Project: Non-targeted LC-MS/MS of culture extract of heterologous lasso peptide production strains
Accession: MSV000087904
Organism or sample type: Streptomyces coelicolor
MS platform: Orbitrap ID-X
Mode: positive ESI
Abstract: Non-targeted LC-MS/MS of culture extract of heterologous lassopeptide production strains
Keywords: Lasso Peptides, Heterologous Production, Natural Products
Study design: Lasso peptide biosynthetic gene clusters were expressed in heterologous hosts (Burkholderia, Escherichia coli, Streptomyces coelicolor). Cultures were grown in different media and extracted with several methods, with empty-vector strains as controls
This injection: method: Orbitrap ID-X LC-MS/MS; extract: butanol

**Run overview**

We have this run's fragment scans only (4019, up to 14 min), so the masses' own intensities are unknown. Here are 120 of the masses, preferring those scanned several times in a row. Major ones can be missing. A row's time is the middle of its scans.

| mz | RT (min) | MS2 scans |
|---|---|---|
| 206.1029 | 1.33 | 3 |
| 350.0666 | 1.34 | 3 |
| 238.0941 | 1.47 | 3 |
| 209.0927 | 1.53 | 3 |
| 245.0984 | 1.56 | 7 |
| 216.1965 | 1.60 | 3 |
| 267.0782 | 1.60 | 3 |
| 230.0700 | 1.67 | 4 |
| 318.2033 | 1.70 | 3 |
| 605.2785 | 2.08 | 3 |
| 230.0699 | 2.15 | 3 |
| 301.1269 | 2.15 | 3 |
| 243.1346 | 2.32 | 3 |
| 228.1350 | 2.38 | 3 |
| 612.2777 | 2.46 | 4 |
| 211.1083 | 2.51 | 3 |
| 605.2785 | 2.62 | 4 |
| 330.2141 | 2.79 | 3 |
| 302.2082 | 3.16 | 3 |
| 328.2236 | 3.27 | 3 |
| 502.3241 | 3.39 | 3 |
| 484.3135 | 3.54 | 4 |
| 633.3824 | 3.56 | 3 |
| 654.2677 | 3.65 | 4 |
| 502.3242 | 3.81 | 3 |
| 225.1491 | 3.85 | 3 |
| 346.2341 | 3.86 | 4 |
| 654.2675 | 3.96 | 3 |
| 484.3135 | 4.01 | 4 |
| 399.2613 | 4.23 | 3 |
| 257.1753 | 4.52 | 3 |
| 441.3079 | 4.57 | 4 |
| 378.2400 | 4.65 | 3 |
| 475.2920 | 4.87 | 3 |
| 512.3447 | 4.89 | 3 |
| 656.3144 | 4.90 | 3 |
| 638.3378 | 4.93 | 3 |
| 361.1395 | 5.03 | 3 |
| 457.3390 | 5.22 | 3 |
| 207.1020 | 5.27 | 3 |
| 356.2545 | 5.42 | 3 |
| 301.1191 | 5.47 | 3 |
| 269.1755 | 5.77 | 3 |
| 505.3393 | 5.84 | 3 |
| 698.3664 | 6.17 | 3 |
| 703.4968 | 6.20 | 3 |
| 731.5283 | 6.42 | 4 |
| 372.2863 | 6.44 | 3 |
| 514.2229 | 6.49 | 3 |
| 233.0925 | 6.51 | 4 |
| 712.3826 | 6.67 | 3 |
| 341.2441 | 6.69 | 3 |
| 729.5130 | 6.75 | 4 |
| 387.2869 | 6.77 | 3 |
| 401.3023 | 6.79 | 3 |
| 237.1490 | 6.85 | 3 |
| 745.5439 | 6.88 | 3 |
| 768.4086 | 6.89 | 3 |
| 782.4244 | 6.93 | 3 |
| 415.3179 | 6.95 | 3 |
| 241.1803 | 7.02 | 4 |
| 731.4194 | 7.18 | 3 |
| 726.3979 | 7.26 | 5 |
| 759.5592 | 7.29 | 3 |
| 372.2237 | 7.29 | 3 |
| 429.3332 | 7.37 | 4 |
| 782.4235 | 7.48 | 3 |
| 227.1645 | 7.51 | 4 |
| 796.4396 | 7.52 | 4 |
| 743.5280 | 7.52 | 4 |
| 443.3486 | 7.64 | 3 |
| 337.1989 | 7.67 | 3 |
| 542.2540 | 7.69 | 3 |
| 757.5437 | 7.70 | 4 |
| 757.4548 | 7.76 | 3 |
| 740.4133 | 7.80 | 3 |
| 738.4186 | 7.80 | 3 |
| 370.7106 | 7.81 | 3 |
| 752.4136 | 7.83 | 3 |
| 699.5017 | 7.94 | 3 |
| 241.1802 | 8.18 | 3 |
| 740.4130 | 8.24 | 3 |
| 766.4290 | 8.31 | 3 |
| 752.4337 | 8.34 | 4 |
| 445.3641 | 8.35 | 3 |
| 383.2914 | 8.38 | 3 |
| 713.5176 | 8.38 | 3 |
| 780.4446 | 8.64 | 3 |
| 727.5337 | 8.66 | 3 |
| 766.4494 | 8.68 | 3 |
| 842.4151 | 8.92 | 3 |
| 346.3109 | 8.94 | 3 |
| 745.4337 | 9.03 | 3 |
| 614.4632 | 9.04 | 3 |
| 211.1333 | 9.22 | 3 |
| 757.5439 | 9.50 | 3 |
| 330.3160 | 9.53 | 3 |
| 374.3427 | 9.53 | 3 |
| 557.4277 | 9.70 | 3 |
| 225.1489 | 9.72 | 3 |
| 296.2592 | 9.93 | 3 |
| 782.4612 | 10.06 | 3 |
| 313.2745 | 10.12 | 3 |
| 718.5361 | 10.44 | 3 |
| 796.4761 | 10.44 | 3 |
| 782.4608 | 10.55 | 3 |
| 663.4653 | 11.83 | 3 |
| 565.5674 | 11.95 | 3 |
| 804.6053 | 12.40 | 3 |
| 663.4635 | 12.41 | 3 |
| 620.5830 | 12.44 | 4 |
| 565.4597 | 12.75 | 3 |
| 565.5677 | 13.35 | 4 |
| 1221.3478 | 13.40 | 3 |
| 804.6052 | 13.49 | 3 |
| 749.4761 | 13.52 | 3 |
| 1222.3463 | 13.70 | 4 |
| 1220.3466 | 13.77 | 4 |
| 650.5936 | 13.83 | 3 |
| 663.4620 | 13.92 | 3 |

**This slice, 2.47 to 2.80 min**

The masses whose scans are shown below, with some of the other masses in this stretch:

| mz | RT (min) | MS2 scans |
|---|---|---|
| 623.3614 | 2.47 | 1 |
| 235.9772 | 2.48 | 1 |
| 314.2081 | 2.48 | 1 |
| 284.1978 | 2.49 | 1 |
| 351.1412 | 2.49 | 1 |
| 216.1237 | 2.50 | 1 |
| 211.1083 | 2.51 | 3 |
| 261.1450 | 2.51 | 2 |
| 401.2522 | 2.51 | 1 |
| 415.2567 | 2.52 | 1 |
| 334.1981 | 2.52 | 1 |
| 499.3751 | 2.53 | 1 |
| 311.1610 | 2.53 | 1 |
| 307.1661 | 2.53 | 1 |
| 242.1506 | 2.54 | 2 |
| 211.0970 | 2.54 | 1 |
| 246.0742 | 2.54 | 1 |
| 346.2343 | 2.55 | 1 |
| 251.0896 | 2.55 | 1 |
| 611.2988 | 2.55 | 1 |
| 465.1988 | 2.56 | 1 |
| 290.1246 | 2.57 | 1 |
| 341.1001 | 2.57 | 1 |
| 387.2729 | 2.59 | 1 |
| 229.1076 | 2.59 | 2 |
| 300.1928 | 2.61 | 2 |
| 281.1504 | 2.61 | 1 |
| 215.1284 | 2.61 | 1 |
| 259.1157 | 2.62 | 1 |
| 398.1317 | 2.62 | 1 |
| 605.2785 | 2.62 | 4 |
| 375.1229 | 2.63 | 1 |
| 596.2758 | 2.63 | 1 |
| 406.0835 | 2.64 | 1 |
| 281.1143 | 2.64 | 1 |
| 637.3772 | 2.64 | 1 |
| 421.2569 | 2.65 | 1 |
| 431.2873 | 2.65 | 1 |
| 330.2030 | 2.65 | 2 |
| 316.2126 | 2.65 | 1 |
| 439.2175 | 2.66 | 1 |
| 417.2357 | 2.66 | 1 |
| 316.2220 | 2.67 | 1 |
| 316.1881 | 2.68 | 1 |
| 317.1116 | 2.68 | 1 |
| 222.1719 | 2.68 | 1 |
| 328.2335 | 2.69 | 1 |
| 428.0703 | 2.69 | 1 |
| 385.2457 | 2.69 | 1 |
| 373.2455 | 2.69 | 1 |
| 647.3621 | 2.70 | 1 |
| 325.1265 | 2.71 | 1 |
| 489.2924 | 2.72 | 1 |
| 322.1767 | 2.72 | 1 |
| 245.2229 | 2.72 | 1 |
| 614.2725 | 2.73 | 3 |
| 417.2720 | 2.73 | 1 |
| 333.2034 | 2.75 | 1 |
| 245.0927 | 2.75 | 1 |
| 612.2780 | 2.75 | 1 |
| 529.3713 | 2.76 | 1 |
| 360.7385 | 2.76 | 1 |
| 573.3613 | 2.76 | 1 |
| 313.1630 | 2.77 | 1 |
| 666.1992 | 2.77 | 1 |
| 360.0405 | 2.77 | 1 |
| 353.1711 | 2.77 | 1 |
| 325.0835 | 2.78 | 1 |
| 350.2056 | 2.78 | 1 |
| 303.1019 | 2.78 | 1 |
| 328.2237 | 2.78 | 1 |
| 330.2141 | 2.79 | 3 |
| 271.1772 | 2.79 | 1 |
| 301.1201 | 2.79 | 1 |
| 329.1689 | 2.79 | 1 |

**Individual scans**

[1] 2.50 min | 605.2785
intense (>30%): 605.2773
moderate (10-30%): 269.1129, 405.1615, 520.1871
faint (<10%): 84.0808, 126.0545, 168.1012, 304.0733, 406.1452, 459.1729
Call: Low-mass fragments fit 84.0808 C5H10N+. Commonly read as 84.0808 (lysine or pipecolate immonium), though other structures fit.

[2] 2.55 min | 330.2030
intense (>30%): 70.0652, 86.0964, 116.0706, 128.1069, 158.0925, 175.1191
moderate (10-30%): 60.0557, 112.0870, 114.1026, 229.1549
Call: Best ion formula, uncertain: C15H28N3O5+.
Structure candidates for C15H27N3O5 [M+H]+, most likely first: Ile-Pro-Thr, CCC(C)C(N)C(=O)N1CCCC1C(=O)NC(C(=O)O)C(C)O 10%; Thr-Pro-Ile, CCC(C)C(NC(=O)C1CCCN1C(=O)C(N)C(C)O)C(=O)O 8%; Ile-Thr-Pro, CCC(C)C(N)C(=O)NC(C(=O)N1CCCC1C(=O)O)C(C)O 6%; Leu-Thr-Pro, CC(C)CC(N)C(=O)NC(C(=O)N1CCCC1C(=O)O)C(C)O 5%; Thr-Ile-Pro, CCC(C)C(NC(=O)C(N)C(C)O)C(=O)N1CCCC1C(=O)O 4%; none of these 67%
Peak assignments: 70.0652: C4H8N+; 86.0964: C5H12N+; 112.0870: C5H10N3+; 114.1026: C5H12N3+; 116.0706: C5H10NO2+; 128.1069: C7H14NO+; 158.0925: C6H12N3O2+ (C9H16O3 lost); 229.1549: C11H21N2O3+ (C4H7NO2 lost)

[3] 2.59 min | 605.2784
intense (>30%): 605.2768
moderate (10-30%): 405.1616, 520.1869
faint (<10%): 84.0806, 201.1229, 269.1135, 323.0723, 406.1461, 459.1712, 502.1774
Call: Low-mass fragments fit 84.0806 C5H10N+. Commonly read as 84.0806 (lysine or pipecolate immonium), though other structures fit.

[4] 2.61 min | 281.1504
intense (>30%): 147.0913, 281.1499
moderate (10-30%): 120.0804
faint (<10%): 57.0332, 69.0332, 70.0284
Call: Best ion formula, uncertain: C14H21N2O4+.
Peak assignments: 69.0332: C4H5O+; 120.0804: C8H10N+ (C6H11NO4 lost); 147.0913: C9H11N2+ (C5H10O4 lost); 281.1499: C14H21N2O4+ precursor

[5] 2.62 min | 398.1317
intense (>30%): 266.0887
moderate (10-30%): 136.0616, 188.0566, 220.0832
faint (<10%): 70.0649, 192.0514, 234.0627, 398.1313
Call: C15H20N5O8+; most likely C15H19N5O8 as [M+H]+. No structure assigned.
Structure candidates for C15H19N5O8 [M+H]+, most likely first: COC(=O)C(CC(=O)O)Nc1ncnc2c1ncn2C1OC(CO)C(O)C1O (in silico) 16%; COC(=O)CC(Nc1ncnc2c1ncn2C1OC(CO)C(O)C1O)C(=O)O (in silico) 6%; none of these 78%
Peak assignments: 136.0616: C5H6N5+; 188.0566: C8H6N5O+; 192.0514: C7H6N5O2+; 220.0832: C9H10N5O2+ (C6H10O6 lost); 234.0627: C9H8N5O3+ (C6H12O5 lost); 266.0887: C10H12N5O4+ (C5H8O4 lost); 398.1313: C15H20N5O8+ precursor

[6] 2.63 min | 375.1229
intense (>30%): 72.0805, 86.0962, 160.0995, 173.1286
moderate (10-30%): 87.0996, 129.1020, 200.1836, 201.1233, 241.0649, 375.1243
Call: Ranked ion formulas (unconfirmed): C15H23N2O7S+ 0.47. Low-mass fragments fit 173.1286 C8H17N2O2+, 129.1020 C6H13N2O+, 86.0962 C5H12N+, 72.0805 C4H10N+. Commonly read as 86.0962 (leucine or isoleucine immonium), though other structures fit.

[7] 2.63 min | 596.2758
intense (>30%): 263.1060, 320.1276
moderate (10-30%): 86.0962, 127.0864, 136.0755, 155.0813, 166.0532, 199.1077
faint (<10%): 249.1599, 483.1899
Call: Ranked ion formulas (unconfirmed): C35H38N3O6+ 0.10. Low-mass fragments fit 155.0813 C7H11N2O2+, 136.0755 C8H10NO+, 127.0864 C6H11N2O+, 86.0962 C5H12N+.

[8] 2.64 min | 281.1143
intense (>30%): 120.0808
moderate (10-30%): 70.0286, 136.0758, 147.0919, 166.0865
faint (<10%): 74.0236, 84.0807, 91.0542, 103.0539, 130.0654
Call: C13H17N2O5+; most likely C13H16N2O5 as [M+H]+. No structure assigned.
Structure candidates for C13H16N2O5 [M+H]+, most likely first: beta-aspartyl-phenylalanine, NC(CC(=O)NC(Cc1ccccc1)C(=O)O)C(=O)O 12%; Asp-Phe, NC(CC(=O)O)C(=O)NC(Cc1ccccc1)C(=O)O 9%; none of these 79%
Peak assignments: 70.0286: C3H4NO+; 74.0236: C2H4NO2+; 91.0542: C7H7+ (C6H10N2O5 lost); 120.0808: C8H10N+ (C5H7NO5 lost); 136.0758: C8H10NO+ (C5H7NO4 lost); 147.0919: C9H11N2+ (C4H6O5 lost); 166.0865: C9H12NO2+ (C4H5NO3 lost)

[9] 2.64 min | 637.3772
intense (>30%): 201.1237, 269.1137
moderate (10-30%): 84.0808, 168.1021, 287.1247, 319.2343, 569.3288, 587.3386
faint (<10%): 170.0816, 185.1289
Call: Low-mass fragments fit 170.0816 C8H12NO3+, 84.0808 C5H10N+.

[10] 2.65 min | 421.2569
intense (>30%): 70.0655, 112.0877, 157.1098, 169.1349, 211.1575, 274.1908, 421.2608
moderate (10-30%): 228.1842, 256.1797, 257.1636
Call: Low-mass fragments fit 70.0655 C4H8N+. Commonly read as 70.0655 (proline immonium), though other structures fit.

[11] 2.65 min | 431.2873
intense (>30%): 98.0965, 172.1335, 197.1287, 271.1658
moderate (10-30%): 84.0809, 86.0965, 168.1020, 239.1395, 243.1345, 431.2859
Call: Ranked ion formulas (unconfirmed): C20H39N4O6+ 0.44. Low-mass fragments fit 172.1335 C9H18NO2+, 98.0965 C6H12N+, 86.0965 C5H12N+, 84.0809 C5H10N+. Commonly read as 86.0965 (leucine or isoleucine immonium), 84.0809 (lysine or pipecolate immonium), though other structures fit.

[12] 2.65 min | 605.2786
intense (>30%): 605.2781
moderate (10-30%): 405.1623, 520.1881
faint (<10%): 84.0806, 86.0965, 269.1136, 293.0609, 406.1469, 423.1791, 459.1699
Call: Low-mass fragments fit 86.0965 C5H12N+, 84.0806 C5H10N+. Commonly read as 86.0965 (leucine or isoleucine immonium), 84.0806 (lysine or pipecolate immonium), though other structures fit.

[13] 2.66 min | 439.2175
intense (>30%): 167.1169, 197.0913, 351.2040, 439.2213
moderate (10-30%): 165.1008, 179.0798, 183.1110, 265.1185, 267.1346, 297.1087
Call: No confident match or formula.

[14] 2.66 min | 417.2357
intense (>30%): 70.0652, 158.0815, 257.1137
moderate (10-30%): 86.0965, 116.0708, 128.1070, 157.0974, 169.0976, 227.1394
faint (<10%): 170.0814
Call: Best ion formula, uncertain: C18H33N4O7+.
Peak assignments: 70.0652: C4H8N+; 86.0965: C5H12N+; 116.0708: C5H10NO2+; 128.1070: C7H14NO+; 157.0974: C7H13N2O2+; 158.0815: C7H12NO3+; 169.0976: C8H13N2O2+; 170.0814: C8H12NO3+; 227.1394: C11H19N2O3+ (C7H14N2O4 lost); 257.1137: C11H17N2O5+ (C7H16N2O2 lost)

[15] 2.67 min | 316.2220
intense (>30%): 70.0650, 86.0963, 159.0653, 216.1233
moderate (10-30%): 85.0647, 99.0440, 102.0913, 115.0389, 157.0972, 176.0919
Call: Best ion formula, uncertain: C15H30N3O4+. A better scan would help confirm this.
Peak assignments: 70.0650: C4H8N+; 85.0647: C5H9O+; 86.0963: C5H12N+; 99.0440: C5H7O2+; 102.0913: C5H12NO+; 115.0389: C5H7O3+; 157.0972: C7H13N2O2+ (C8H17NO2 lost); 159.0653: C7H11O4+ (C8H19N3 lost); 176.0919: C7H14NO4+ (C8H16N2 lost); 216.1233: C10H18NO4+ (C5H12N2 lost)

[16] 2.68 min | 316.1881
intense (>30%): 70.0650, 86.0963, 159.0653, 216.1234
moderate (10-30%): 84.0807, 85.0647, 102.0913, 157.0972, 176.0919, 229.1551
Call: C14H26N3O5+; most likely C14H25N3O5 as [M+H]+. No structure assigned.
Structure candidates for C14H25N3O5 [M+H]+, most likely first: Ser-Pro-Ile, CCC(C)C(NC(=O)C1CCCN1C(=O)C(N)CO)C(=O)O 7%; Ser-Pro-Leu, CC(C)CC(NC(=O)C1CCCN1C(=O)C(N)CO)C(=O)O 5%; none of these 88%
Peak assignments: 70.0650: C4H8N+; 84.0807: C5H10N+; 85.0647: C5H9O+; 86.0963: C5H12N+; 102.0913: C5H12NO+; 157.0972: C7H13N2O2+ (C7H13NO3 lost); 159.0653: C7H11O4+ (C7H15N3O lost); 176.0919: C7H14NO4+ (C7H12N2O lost); 216.1234: C10H18NO4+ (C4H8N2O lost); 229.1551: C11H21N2O3+ (C3H5NO2 lost)

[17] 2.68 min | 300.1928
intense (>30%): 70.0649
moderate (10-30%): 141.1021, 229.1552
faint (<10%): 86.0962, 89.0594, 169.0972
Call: C14H26N3O4+; most likely C14H25N3O4 as [M+H]+. No structure assigned.
Structure candidates for C14H25N3O4 [M+H]+, most likely first: Ala-Pro-Ile, CCC(C)C(NC(=O)C1CCCN1C(=O)C(C)N)C(=O)O 48%; Ala-Pro-Leu, CC(C)CC(NC(=O)C1CCCN1C(=O)C(C)N)C(=O)O 12%; none of these 40%
Peak assignments: 70.0649: C4H8N+; 86.0962: C5H12N+; 141.1021: C7H13N2O+ (C7H13NO3 lost); 229.1552: C11H21N2O3+ (C3H5NO lost)

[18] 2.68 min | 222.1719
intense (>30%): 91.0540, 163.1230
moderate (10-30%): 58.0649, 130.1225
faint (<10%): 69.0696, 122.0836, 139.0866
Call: C11H20N5+; most likely C11H19N5 as [M+H]+. No structure assigned.
Peak assignments: 58.0649: C3H8N+ (C8H12N4 lost); 91.0540: C7H7+ (C4H13N5 lost); 163.1230: C10H15N2+ (CH5N3 lost)

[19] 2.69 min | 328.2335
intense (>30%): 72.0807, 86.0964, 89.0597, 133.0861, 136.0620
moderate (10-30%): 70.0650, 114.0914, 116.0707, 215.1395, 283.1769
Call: Best ion formula, uncertain: C14H34NO7+. A better scan would help confirm this.
Peak assignments: 89.0597: C4H9O2+; 133.0861: C6H13O3+

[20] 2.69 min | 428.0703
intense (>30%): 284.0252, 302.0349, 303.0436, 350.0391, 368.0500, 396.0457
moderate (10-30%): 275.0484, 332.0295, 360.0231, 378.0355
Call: No annotation.

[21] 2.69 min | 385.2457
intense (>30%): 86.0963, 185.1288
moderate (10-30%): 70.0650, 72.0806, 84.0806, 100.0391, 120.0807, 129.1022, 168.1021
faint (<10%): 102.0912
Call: C18H33N4O5+; most likely C18H32N4O5 as [M+H]+. No structure assigned.
Peak assignments: 70.0650: C4H8N+; 72.0806: C4H10N+; 84.0806: C5H10N+; 86.0963: C5H12N+; 100.0391: C4H6NO2+; 102.0912: C5H12NO+; 120.0807: C8H10N+; 129.1022: C6H13N2O+; 168.1021: C9H14NO2+; 185.1288: C9H17N2O2+

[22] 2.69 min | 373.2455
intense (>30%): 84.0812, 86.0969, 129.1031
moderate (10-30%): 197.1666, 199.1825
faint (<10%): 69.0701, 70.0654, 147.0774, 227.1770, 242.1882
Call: C17H33N4O5+; most likely C17H32N4O5 as [M+H]+. No structure assigned.
Peak assignments: 69.0701: C5H9+; 70.0654: C4H8N+; 84.0812: C5H10N+; 86.0969: C5H12N+; 129.1031: C6H13N2O+; 147.0774: C5H11N2O3+

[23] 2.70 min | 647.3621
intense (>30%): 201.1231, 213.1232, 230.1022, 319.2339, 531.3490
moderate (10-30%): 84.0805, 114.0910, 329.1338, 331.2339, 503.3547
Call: C28H51N6O11+; most likely C28H50N6O11 as [M+H]+. No structure assigned.
Peak assignments: 84.0805: C5H10N+; 114.0910: C6H12NO+; 201.1231: C9H17N2O3+; 213.1232: C10H17N2O3+; 230.1022: C10H16NO5+; 319.2339: C14H31N4O4+; 331.2339: C15H31N4O4+; 503.3547: C23H47N6O6+ (C5H4O5 lost)

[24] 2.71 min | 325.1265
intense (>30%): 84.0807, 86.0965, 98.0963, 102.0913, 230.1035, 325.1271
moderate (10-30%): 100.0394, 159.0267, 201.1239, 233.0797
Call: Low-mass fragments fit 102.0913 C5H12NO+, 100.0394 C4H6NO2+, 98.0963 C6H12N+, 86.0965 C5H12N+, 84.0807 C5H10N+. Commonly read as 86.0965 (leucine or isoleucine immonium), 84.0807 (lysine or pipecolate immonium), though other structures fit.

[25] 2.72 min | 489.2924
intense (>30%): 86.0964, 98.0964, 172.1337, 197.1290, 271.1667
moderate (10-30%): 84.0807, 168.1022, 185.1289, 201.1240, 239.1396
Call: Low-mass fragments fit 172.1337 C9H18NO2+, 168.1022 C9H14NO2+, 98.0964 C6H12N+, 86.0964 C5H12N+, 84.0807 C5H10N+. Commonly read as 86.0964 (leucine or isoleucine immonium), 84.0807 (lysine or pipecolate immonium), though other structures fit.

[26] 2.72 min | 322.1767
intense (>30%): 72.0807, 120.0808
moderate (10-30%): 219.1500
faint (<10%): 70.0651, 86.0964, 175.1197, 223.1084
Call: [M+H]+ of C16H23N3O4; probably Val-Phe-Gly, CC(C)C(N)C(=O)NC(Cc1ccccc1)C(=O)NCC(=O)O or a near isomer. Class: Polypeptides.
Peak assignments: 70.0651: C4H8N+; 72.0807: C4H10N+; 120.0808: C8H10N+; 219.1500: C13H19N2O+ (C3H5NO3 lost); 223.1084: C11H15N2O3+ (C5H9NO lost)

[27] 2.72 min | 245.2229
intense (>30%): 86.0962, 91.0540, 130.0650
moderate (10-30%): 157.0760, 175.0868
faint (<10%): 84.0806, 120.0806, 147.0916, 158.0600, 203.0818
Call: Ranked ion formulas (unconfirmed): C13H29N2O2+ 0.46. Low-mass fragments fit 86.0962 C5H12N+, 84.0806 C5H10N+. Commonly read as 86.0962 (leucine or isoleucine immonium), though other structures fit.

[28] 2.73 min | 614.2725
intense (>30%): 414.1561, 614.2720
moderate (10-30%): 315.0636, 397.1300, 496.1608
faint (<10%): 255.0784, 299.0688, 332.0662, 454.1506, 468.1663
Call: Ranked ion formulas (unconfirmed): C31H40N3O10+ 0.60. If C31H40N3O10+: assigned product ions: 496.1608 C26H26NO9+, 468.1663 C25H26NO8+, 454.1506 C24H24NO8+, 414.1561 C22H24NO7+, 397.1300 C22H21O7+, 332.0662 C18H10N3O4+.

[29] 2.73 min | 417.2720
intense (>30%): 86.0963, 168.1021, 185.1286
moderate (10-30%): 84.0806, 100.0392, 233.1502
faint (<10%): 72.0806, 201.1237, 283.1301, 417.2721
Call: Ranked ion formulas (unconfirmed): C19H37N4O6+ 0.28. Low-mass fragments fit 100.0392 C4H6NO2+, 86.0963 C5H12N+, 84.0806 C5H10N+, 72.0806 C4H10N+. Commonly read as 86.0963 (leucine or isoleucine immonium), though other structures fit.

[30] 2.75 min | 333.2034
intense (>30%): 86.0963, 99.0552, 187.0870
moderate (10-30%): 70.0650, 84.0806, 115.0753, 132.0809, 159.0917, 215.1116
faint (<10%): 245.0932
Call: Low-mass fragments fit 159.0917 C10H11N2+, 132.0809 C9H10N+, 115.0753 C6H11O2+, 99.0552 C4H7N2O+, 86.0963 C5H12N+, 84.0806 C5H10N+, 70.0650 C4H8N+. Commonly read as 159.0917 (tryptophan immonium), 86.0963 (leucine or isoleucine immonium), 84.0806 (lysine or pipecolate immonium), though other structures fit.

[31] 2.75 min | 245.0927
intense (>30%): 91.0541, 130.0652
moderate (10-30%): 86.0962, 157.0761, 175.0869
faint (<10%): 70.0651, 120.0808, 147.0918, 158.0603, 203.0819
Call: C13H13N2O3+; most likely C13H12N2O3 as [M+H]+. No structure assigned.
Structure candidates for C13H12N2O3 [M+H]+, most likely first: 1-acetyl-3-benzylidenepiperazine-2,5-dione, CC(=O)N1CC(=O)NC(=Cc2ccccc2)C1=O 48%; none of these 52%
Peak assignments: 70.0651: C4H8N+ (C9H5NO3 lost); 91.0541: C7H7+ (C6H6N2O3 lost); 120.0808: C8H10N+ (C5H3NO3 lost); 130.0652: C9H8N+ (C4H5NO3 lost); 147.0918: C9H11N2+ (C4H2O3 lost); 157.0761: C10H9N2+ (C3H4O3 lost); 158.0603: C10H8NO+ (C3H5NO2 lost); 175.0869: C10H11N2O+ (C3H2O2 lost); 203.0819: C11H11N2O2+ (C2H2O lost)

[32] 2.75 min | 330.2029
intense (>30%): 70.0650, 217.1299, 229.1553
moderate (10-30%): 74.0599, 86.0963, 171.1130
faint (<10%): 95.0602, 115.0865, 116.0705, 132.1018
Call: C15H28N3O5+; most likely C15H27N3O5 as [M+H]+. No structure assigned. Class: Carboxylic acids and derivatives.
Structure candidates for C15H27N3O5 [M+H]+, most likely first: Thr-Pro-Ile, CCC(C)C(NC(=O)C1CCCN1C(=O)C(N)C(C)O)C(=O)O 27%; Thr-Pro-Leu, CC(C)CC(NC(=O)C1CCCN1C(=O)C(N)C(C)O)C(=O)O 15%; none of these 58%
Peak assignments: 70.0650: C4H8N+; 74.0599: C3H8NO+; 86.0963: C5H12N+; 95.0602: C5H7N2+; 115.0865: C5H11N2O+; 116.0705: C5H10NO2+; 132.1018: C6H14NO2+ (C9H14N2O3 lost); 171.1130: C8H15N2O2+ (C7H13NO3 lost); 229.1553: C11H21N2O3+ (C4H7NO2 lost)

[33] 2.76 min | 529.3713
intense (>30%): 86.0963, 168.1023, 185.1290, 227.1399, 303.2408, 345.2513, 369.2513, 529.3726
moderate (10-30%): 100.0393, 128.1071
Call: C25H49N6O6+; most likely C25H48N6O6 as [M+H]+. No structure assigned.
Structure candidates for C25H48N6O6 [M+H]+, most likely first: CC(=O)NCCCCCNC(=O)CCC(=O)NCCCCCNC(=O)CCC(=O)N(O)CCCCCN (in silico) 5%; CC(=O)NCCCCCNC(=O)CCC(=O)N(O)CCCCCNC(=O)CCC(=O)NCCCCCN (in silico) 4%; CC(=O)NCCCCCNC(=O)CCC(=O)NCCCCCNC(=O)CCC(=O)NCCCCCNO 3%; none of these 88%
Peak assignments: 86.0963: C5H12N+; 100.0393: C4H6NO2+; 128.1071: C7H14NO+; 168.1023: C9H14NO2+; 185.1290: C9H17N2O2+; 227.1399: C11H19N2O3+; 529.3726: C25H49N6O6+ precursor

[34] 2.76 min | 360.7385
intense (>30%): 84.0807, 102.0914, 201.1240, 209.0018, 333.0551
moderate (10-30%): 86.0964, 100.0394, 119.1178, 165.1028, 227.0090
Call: Low-mass fragments fit 119.1178 C5H15N2O+, 102.0914 C5H12NO+, 100.0394 C4H6NO2+, 86.0964 C5H12N+, 84.0807 C5H10N+. Commonly read as 86.0964 (leucine or isoleucine immonium), 84.0807 (lysine or pipecolate immonium), though other structures fit.

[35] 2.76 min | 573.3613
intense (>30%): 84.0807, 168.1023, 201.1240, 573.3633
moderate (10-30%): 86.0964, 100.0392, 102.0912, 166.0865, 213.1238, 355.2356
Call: C26H49N6O8+; most likely C26H48N6O8 as [M+H]+. No structure assigned. Class: Macrolactams.
Peak assignments: 84.0807: C5H10N+; 86.0964: C5H12N+; 100.0392: C4H6NO2+; 102.0912: C5H12NO+; 166.0865: C9H12NO2+; 168.1023: C9H14NO2+; 201.1240: C9H17N2O3+; 213.1238: C10H17N2O3+; 573.3633: C26H49N6O8+ precursor

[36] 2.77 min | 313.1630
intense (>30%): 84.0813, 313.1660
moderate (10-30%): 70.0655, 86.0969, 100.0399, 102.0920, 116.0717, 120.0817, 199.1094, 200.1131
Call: Low-mass fragments fit 102.0920 C5H12NO+, 100.0399 C4H6NO2+, 86.0969 C5H12N+, 84.0813 C5H10N+, 70.0655 C4H8N+. Commonly read as 86.0969 (leucine or isoleucine immonium), 84.0813 (lysine or pipecolate immonium), 70.0655 (proline immonium), though other structures fit.

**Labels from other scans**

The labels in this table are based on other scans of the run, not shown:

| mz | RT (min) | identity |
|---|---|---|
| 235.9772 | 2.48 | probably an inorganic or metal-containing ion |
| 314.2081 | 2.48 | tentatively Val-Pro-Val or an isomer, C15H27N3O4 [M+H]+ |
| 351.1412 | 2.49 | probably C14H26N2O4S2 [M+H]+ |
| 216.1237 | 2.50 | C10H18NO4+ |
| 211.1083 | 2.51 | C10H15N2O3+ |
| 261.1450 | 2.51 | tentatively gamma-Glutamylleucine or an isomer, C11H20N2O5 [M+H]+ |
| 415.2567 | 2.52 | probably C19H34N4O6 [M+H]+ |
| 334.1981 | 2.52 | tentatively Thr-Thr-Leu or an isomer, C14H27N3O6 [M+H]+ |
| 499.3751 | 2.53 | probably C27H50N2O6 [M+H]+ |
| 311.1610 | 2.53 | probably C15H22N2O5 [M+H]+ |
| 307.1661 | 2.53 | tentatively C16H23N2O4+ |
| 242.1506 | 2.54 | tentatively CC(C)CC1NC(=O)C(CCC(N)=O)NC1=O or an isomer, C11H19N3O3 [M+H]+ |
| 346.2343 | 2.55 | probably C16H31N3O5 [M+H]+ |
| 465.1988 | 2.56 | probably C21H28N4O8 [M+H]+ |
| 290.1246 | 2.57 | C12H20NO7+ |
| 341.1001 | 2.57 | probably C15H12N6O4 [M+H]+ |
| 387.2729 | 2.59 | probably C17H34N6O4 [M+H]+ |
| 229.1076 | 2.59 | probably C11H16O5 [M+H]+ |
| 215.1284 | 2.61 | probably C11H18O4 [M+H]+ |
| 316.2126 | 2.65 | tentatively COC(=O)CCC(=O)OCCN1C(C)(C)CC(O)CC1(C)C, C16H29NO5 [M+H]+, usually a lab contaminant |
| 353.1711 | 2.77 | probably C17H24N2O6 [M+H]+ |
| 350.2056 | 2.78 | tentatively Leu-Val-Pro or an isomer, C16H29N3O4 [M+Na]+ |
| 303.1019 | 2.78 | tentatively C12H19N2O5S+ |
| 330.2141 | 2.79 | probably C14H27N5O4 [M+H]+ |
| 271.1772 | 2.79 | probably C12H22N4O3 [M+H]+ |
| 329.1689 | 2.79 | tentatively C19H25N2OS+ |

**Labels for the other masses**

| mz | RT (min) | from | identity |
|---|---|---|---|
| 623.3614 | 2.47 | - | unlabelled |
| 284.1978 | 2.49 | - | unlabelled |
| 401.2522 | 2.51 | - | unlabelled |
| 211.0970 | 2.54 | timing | probably [M+H-H2O]+ of the molecule that gives 229.1076 (C11H16O5) |
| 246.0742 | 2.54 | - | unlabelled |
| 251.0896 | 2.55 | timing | probably [M+Na]+ of the molecule that gives 229.1076 (C11H16O5) |
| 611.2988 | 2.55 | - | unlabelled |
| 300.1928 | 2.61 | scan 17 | probably C14H25N3O4 [M+H]+ |
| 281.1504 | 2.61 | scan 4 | tentatively C14H21N2O4+ |
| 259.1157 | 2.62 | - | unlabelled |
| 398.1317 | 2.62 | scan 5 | probably C15H19N5O8 [M+H]+ |
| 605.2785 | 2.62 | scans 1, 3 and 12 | unlabelled |
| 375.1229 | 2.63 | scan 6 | unlabelled |
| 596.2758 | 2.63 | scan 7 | unlabelled |
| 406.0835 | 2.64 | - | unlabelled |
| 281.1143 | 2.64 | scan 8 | probably C13H16N2O5 [M+H]+ |
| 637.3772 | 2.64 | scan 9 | unlabelled |
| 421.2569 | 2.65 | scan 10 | unlabelled |
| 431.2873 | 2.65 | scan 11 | unlabelled |
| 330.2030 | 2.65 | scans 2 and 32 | probably C15H27N3O5 [M+H]+ |
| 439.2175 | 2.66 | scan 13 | unlabelled |
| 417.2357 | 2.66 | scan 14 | tentatively C18H33N4O7+ |
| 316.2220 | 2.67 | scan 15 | tentatively C15H30N3O4+ |
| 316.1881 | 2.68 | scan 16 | probably C14H25N3O5 [M+H]+ |
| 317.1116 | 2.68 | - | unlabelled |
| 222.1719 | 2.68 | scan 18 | probably C11H19N5 [M+H]+ |
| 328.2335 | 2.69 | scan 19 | tentatively C14H34NO7+ |
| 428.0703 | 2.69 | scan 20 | unlabelled |
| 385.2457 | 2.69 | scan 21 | probably C18H32N4O5 [M+H]+ |
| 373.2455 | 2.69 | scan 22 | probably C17H32N4O5 [M+H]+ |
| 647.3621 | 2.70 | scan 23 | probably C28H50N6O11 [M+H]+ |
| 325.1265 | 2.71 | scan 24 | unlabelled |
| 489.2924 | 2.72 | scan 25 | unlabelled |
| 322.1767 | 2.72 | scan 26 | likely Val-Phe-Gly or an isomer, C16H23N3O4 [M+H]+ |
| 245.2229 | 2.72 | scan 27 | unlabelled |
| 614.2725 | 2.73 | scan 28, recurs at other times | unlabelled (perhaps background, or a peak's tail) |
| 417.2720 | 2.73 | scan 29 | unlabelled |
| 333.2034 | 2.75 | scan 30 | unlabelled |
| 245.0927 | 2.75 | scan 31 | probably C13H12N2O3 [M+H]+ |
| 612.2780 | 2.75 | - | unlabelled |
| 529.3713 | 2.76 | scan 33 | probably C25H48N6O6 [M+H]+ |
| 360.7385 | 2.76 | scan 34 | unlabelled |
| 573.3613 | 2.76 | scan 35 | probably C26H48N6O8 [M+H]+ |
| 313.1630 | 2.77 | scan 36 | unlabelled |
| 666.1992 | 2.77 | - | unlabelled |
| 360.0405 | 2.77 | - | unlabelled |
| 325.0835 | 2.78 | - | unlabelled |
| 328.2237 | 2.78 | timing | probably [M+H]+ of the molecule that gives 350.2056 (tentatively Leu-Val-Pro or an isomer) |
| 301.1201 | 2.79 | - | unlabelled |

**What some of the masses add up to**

- At 2.59 min, 3 masses probably come from one molecule, C11H16O5: 229.1076 [M+H]+, 251.0896 [M+Na]+ and 211.0970 [M+H-H2O]+.
- At 2.78 min, 2 masses probably come from one molecule, tentatively Leu-Val-Pro or an isomer (C16H29N3O4): 350.2056 [M+Na]+ and 328.2237 [M+H]+.